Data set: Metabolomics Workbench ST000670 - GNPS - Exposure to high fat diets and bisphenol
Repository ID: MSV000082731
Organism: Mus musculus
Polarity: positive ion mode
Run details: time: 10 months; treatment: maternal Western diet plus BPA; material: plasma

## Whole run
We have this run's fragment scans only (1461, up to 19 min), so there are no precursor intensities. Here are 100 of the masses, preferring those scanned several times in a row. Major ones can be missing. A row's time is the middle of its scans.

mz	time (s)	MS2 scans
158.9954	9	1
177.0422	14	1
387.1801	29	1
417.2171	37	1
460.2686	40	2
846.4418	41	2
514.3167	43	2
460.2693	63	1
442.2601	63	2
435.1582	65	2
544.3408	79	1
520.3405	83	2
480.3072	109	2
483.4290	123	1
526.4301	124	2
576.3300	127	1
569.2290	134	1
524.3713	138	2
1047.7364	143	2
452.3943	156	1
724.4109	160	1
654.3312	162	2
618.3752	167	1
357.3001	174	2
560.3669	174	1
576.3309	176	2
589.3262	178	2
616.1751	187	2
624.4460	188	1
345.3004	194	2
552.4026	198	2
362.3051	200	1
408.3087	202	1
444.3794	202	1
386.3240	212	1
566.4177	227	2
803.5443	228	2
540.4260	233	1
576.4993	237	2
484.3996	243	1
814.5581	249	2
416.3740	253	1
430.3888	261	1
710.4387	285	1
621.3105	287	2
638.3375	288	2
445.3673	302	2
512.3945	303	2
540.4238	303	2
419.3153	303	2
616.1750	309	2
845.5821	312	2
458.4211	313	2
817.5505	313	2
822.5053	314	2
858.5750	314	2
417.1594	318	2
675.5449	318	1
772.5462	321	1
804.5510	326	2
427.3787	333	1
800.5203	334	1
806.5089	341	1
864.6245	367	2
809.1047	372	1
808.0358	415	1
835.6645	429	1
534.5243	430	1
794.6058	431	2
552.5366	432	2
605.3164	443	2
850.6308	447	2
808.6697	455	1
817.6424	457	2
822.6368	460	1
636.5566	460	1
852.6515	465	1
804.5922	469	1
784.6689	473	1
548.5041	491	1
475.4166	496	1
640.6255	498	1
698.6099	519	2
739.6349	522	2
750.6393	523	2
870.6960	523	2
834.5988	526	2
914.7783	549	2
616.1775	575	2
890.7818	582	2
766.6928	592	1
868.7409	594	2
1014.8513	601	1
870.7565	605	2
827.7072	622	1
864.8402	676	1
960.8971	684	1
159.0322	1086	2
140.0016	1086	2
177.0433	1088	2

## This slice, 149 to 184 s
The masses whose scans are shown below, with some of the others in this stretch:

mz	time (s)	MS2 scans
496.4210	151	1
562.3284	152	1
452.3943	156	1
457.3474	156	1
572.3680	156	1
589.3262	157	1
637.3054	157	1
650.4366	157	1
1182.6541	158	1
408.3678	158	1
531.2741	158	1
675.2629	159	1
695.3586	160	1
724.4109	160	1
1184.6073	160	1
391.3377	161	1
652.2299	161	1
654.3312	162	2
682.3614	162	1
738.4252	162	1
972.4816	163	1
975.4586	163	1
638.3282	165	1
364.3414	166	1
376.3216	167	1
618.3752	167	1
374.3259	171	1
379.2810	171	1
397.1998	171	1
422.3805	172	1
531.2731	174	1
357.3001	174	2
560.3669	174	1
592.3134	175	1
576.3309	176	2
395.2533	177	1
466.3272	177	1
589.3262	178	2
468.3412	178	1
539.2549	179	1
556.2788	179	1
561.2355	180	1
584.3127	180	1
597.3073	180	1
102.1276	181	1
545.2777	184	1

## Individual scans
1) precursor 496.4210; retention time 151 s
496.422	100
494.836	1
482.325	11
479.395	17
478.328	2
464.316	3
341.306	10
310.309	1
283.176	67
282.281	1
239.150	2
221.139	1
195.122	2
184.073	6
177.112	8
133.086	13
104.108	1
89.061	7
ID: Likely formula C26H54O7 ([M+NH4]+, ion C26H58NO7+). Confidence 0.97. Likely class: Organooxygen compounds.
Peaks:
m/z 496.422 C26H58NO7+ (precursor)
m/z 479.395 C26H55O7+ (loss of NH3)
m/z 283.176 C12H27O7+

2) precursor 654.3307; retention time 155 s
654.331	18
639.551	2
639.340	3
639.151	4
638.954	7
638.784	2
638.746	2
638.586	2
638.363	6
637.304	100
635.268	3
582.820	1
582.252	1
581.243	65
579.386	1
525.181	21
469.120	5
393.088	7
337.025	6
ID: [M+NH4]+ of C33H50O8P2; best candidate, uncertain: CC(C)(C)c1ccc(OP2(=O)OCC3(CO2)COP(=O)(Oc2ccc(C(C)(C)C)cc2C(C)(C)C)OC3)c(C(C)(C)C)c1. Confidence 0.63.
Structure candidates for C33H50O8P2 [M+NH4]+, most likely first:
CC(C)(C)c1ccc(OP2(=O)OCC3(CO2)COP(=O)(Oc2ccc(C(C)(C)C)cc2C(C)(C)C)OC3)c(C(C)(C)C)c1 (0.63)
something else (0.37)
Peaks:
m/z 654.331 C33H54NO8P2+ (precursor)
m/z 637.304 C33H51O8P2+ (loss of NH3)
m/z 581.243 C29H43O8P2+ (loss of C4H11N)
m/z 525.181 C25H35O8P2+
m/z 469.120 C21H27O8P2+
m/z 393.088 C15H23O8P2+

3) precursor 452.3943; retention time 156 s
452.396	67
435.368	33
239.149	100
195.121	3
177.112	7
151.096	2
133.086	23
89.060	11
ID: Likely formula C24H50O6 ([M+NH4]+, ion C24H54NO6+). Confidence 0.98. Likely class: Organooxygen compounds.
Structure candidates for C24H50O6 [M+NH4]+, most likely first:
CCCCCCCCCCCCCCOCCOCCOCCOCCOCCO (0.43)
CCCCCCCCCCCCC(C)OCCOCCOCCOCCOCCO (in silico) (0.05)
something else (0.52)
Peaks:
m/z 452.396 C24H54NO6+ (precursor)
m/z 435.368 C24H51O6+ (loss of NH3)
m/z 239.149 C10H23O6+

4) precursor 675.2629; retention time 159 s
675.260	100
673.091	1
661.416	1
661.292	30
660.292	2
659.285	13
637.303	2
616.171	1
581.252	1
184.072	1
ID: Elutes with scan 2, and the two masses fit one molecule, C33H50O8P2, as [M+NH4]+ there and [M+K]+ here. The ion is then C33H50KO8P2+.

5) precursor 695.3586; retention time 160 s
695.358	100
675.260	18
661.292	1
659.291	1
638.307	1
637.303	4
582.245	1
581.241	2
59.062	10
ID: Tentative composition C35H57N2O8P2+. Another ion of the same compound would help confirm this.

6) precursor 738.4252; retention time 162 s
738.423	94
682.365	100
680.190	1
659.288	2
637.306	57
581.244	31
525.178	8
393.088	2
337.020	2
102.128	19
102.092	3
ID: Losses from the precursor: C4H8 to 682.365. Fragments with one fitting formula: 102.128 C6H16N+. No formula scored well. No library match.

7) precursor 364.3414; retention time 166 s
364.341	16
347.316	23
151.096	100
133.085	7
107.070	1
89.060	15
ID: [M+NH4]+ of C20H42O4; probably 2-[2-(2-tetradecoxyethoxy)ethoxy]ethanol, CCCCCCCCCCCCCCOCCOCCOCCO or a near isomer. Confidence 0.72. Likely class: Organooxygen compounds.
Peaks:
m/z 364.341 C20H46NO4+ (precursor)
m/z 347.316 C20H43O4+ (loss of NH3)
m/z 151.096 C6H15O4+

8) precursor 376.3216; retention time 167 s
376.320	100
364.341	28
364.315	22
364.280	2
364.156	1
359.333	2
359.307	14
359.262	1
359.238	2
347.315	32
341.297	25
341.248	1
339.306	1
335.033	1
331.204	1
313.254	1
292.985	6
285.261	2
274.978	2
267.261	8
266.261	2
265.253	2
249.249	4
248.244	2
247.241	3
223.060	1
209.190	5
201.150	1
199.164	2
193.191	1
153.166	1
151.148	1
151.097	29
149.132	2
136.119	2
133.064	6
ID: Tentative composition C24H42NO2+.

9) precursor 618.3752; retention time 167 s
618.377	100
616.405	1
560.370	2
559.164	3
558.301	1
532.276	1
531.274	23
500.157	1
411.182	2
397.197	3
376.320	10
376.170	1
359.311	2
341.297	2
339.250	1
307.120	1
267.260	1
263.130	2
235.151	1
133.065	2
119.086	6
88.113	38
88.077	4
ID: Fragments with one fitting formula: 119.086 C9H11+, 88.113 C5H14N+. No formula scored well. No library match.

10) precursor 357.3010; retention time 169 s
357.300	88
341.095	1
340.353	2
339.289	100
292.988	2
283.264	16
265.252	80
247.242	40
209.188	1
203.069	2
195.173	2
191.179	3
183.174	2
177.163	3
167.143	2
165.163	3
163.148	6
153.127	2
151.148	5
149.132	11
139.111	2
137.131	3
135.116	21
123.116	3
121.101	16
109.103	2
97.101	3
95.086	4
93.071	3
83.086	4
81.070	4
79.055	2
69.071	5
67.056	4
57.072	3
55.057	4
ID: MG 18:1, C21H40O4, [M+H]+ (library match). Belongs to monoacylglycerol.
Peaks:
m/z 357.300 C21H41O4+ (precursor)
m/z 339.289 C21H39O3+ (loss of H2O)
m/z 283.264 C18H35O2+ (loss of C3H6O2)
m/z 265.252 C18H33O+ (loss of C3H8O3)
m/z 247.242 C18H31+
m/z 191.179 C14H23+
m/z 177.163 C13H21+
m/z 167.143 C11H19O+
m/z 165.163 C12H21+
m/z 163.148 C12H19+
m/z 153.127 C10H17O+
m/z 151.148 C11H19+
m/z 149.132 C11H17+
m/z 139.111 C9H15O+
m/z 135.116 C10H15+
m/z 123.116 C9H15+
m/z 121.101 C9H13+
m/z 97.101 C7H13+
m/z 95.086 C7H11+
m/z 93.071 C7H9+
m/z 83.086 C6H11+
m/z 81.070 C6H9+
m/z 79.055 C6H7+

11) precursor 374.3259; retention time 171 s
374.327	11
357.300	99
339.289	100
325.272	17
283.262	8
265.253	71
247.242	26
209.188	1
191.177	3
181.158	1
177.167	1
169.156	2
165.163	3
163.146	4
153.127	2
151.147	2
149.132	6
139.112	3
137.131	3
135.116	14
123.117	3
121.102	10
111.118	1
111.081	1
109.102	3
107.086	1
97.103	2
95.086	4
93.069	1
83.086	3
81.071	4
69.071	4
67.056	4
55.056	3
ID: Appears at about the same time as scan 10, and the two masses fit one molecule, C21H40O4, as [M+H]+ there and [M+NH4]+ here. [M+NH4]+ of MG 18:1, C21H40O4. Confidence 0.91.
Peaks:
m/z 374.327 C21H44NO4+ (precursor)
m/z 357.300 C21H41O4+ (loss of NH3)
m/z 339.289 C21H39O3+ (loss of H2O + NH3)
m/z 325.272 C20H37O3+
m/z 283.262 C18H35O2+ (loss of C3H9NO2)
m/z 265.253 C18H33O+
m/z 247.242 C18H31+
m/z 149.132 C11H17+
m/z 135.116 C10H15+
m/z 121.102 C9H13+

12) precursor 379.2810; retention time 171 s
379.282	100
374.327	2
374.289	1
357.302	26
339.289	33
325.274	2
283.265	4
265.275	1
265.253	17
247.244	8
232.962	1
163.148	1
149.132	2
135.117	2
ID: Comes out with scan 10, and together they fit one molecule, C21H40O4, as [M+H]+ there and [M+Na]+ here. So this ion is probably C21H40NaO4+.
Peaks:
m/z 379.282 C21H40NaO4+ (precursor)
m/z 283.265 C18H35O2+ (loss of C3H5NaO2)
m/z 265.253 C18H33O+
m/z 149.132 C11H17+
m/z 135.117 C10H15+

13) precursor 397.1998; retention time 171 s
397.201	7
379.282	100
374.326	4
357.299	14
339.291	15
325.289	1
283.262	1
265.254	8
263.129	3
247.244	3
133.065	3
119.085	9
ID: Tentative composition C24H29O5+. A better scan would help confirm this. Some main peaks are unassigned, so the spectrum may be mixed.

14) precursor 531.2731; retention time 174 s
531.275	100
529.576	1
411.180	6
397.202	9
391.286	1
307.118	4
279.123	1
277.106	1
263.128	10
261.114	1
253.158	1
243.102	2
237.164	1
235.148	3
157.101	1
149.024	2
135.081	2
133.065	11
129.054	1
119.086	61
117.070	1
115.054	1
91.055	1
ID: Fragments with one fitting formula: 119.086 C9H11+. Formula candidates: C26H44O9P+ 0.49. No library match.

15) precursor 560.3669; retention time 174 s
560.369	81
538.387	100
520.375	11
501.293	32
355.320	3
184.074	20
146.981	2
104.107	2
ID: Ion formula C27H56NNaO7P+; adduct and structure open.

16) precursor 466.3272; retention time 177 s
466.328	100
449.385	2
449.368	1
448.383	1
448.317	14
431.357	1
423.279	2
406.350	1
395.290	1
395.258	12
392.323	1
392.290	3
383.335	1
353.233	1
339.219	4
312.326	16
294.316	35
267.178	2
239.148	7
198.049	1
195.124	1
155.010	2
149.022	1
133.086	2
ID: Likely formula C23H48NO6P ([M+H]+, ion C23H49NO6P+). Confidence 0.93. Likely class: Glycerophospholipids.
Peaks:
m/z 466.328 C23H49NO6P+ (precursor)
m/z 448.317 C23H47NO5P+ (loss of H2O)
m/z 392.290 C20H43NO4P+ (loss of C3H6O2)
m/z 312.326 C20H42NO+
m/z 294.316 C20H40N+
m/z 155.010 C3H8O5P+

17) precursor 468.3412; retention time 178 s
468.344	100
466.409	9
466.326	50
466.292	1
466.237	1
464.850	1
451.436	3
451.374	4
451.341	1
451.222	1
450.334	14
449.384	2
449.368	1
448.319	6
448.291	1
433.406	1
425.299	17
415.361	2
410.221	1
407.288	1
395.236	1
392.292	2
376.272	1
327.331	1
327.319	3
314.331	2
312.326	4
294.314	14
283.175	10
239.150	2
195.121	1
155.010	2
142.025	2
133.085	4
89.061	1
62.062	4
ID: Formula candidates: C25H46N3O5+ 0.19. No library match.

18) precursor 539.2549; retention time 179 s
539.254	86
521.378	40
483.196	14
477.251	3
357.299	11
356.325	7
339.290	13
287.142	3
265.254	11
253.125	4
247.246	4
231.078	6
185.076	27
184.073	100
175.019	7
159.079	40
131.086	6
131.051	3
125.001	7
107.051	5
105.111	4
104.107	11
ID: Fragments with one fitting formula: 131.086 C10H11+, 104.107 C5H14NO+. No formula scored well. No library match.

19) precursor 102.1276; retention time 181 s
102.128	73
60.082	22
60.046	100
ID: Tentative composition C6H16N+. Some main peaks are unassigned, so the spectrum may be mixed.

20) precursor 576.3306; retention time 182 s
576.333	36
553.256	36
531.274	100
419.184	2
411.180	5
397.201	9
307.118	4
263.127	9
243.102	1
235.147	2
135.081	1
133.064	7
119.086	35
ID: Losses from the precursor: C2H7N to 531.274. Fragments with one fitting formula: 119.086 C9H11+. No formula scored well. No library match.

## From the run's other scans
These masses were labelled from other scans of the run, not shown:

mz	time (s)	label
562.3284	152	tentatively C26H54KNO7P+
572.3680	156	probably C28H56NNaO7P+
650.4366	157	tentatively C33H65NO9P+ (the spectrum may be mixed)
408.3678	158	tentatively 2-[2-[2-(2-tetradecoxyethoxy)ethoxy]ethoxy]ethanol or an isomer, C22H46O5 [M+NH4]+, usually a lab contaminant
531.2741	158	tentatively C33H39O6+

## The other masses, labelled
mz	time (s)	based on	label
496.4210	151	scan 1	probably C26H54O7 [M+NH4]+, in a PEG-type series, so probably a contaminant
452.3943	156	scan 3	probably C24H50O6 [M+NH4]+, in a PEG-type series, so probably a contaminant
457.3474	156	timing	probably [M+Na]+ of the molecule that gives 452.3943 (C24H50O6), in a PEG-type series, so probably a contaminant
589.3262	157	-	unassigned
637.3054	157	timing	probably [M+H]+ of the molecule that gives 654.3312 (C33H50O8P2), usually a lab contaminant
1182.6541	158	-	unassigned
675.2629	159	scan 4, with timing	probably [M+K]+ of the molecule that gives 654.3312 (C33H50O8P2), usually a lab contaminant
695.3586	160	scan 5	tentatively C35H57N2O8P2+
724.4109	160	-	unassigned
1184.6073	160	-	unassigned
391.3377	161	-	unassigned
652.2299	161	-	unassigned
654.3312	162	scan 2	tentatively CC(C)(C)c1ccc(OP2(=O)OCC3(CO2)COP(=O)(Oc2ccc(C(C)(C)C)cc2C(C)(C)C)OC3)c(C(C)(C)C)c1, C33H50O8P2 [M+NH4]+, usually a lab contaminant
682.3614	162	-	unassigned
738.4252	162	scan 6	unassigned
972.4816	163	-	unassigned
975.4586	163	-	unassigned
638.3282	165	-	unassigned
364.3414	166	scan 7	likely 2-[2-(2-tetradecoxyethoxy)ethoxy]ethanol or an isomer, C20H42O4 [M+NH4]+, usually a lab contaminant
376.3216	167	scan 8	tentatively C24H42NO2+
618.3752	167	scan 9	unassigned
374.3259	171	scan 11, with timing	probably [M+NH4]+ of the molecule that gives 357.3001 (putatively MG 18:1)
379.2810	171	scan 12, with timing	probably [M+Na]+ of the molecule that gives 357.3001 (putatively MG 18:1)
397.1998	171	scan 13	tentatively C24H29O5+ (the spectrum may be mixed)
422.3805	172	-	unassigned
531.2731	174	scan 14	unassigned
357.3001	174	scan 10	putatively MG 18:1, C21H40O4 [M+H]+
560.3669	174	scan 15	probably C27H56NNaO7P+
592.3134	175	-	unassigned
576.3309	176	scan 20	unassigned
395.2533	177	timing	probably [M+K]+ of the molecule that gives 357.3001 (putatively MG 18:1)
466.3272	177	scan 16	probably C23H48NO6P [M+H]+
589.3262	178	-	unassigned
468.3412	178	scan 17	unassigned
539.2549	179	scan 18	unassigned
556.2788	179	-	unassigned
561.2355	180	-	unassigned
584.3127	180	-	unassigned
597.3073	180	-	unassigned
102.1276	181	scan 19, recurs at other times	tentatively C6H16N+ (the spectrum may be mixed) (perhaps background, or a peak's tail)
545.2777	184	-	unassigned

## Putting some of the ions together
- At 156 s, 2 masses probably come from one molecule, C24H50O6, in a PEG-type series, so probably a contaminant: 452.3943 [M+NH4]+ and 457.3474 [M+Na]+.
- At 162 s, 3 masses probably come from one molecule, tentatively CC(C)(C)c1ccc(OP2(=O)OCC3(CO2)COP(=O)(Oc2ccc(C(C)(C)C)cc2C(C)(C)C)OC3)c(C(C)(C)C)c1 (C33H50O8P2), usually a lab contaminant: 654.3312 [M+NH4]+, 637.3054 [M+H]+ and 675.2629 [M+K]+.
- At 174 s, 4 masses probably come from one molecule, putatively MG 18:1 (C21H40O4): 357.3001 [M+H]+, 379.2810 [M+Na]+, 374.3259 [M+NH4]+ and 395.2533 [M+K]+.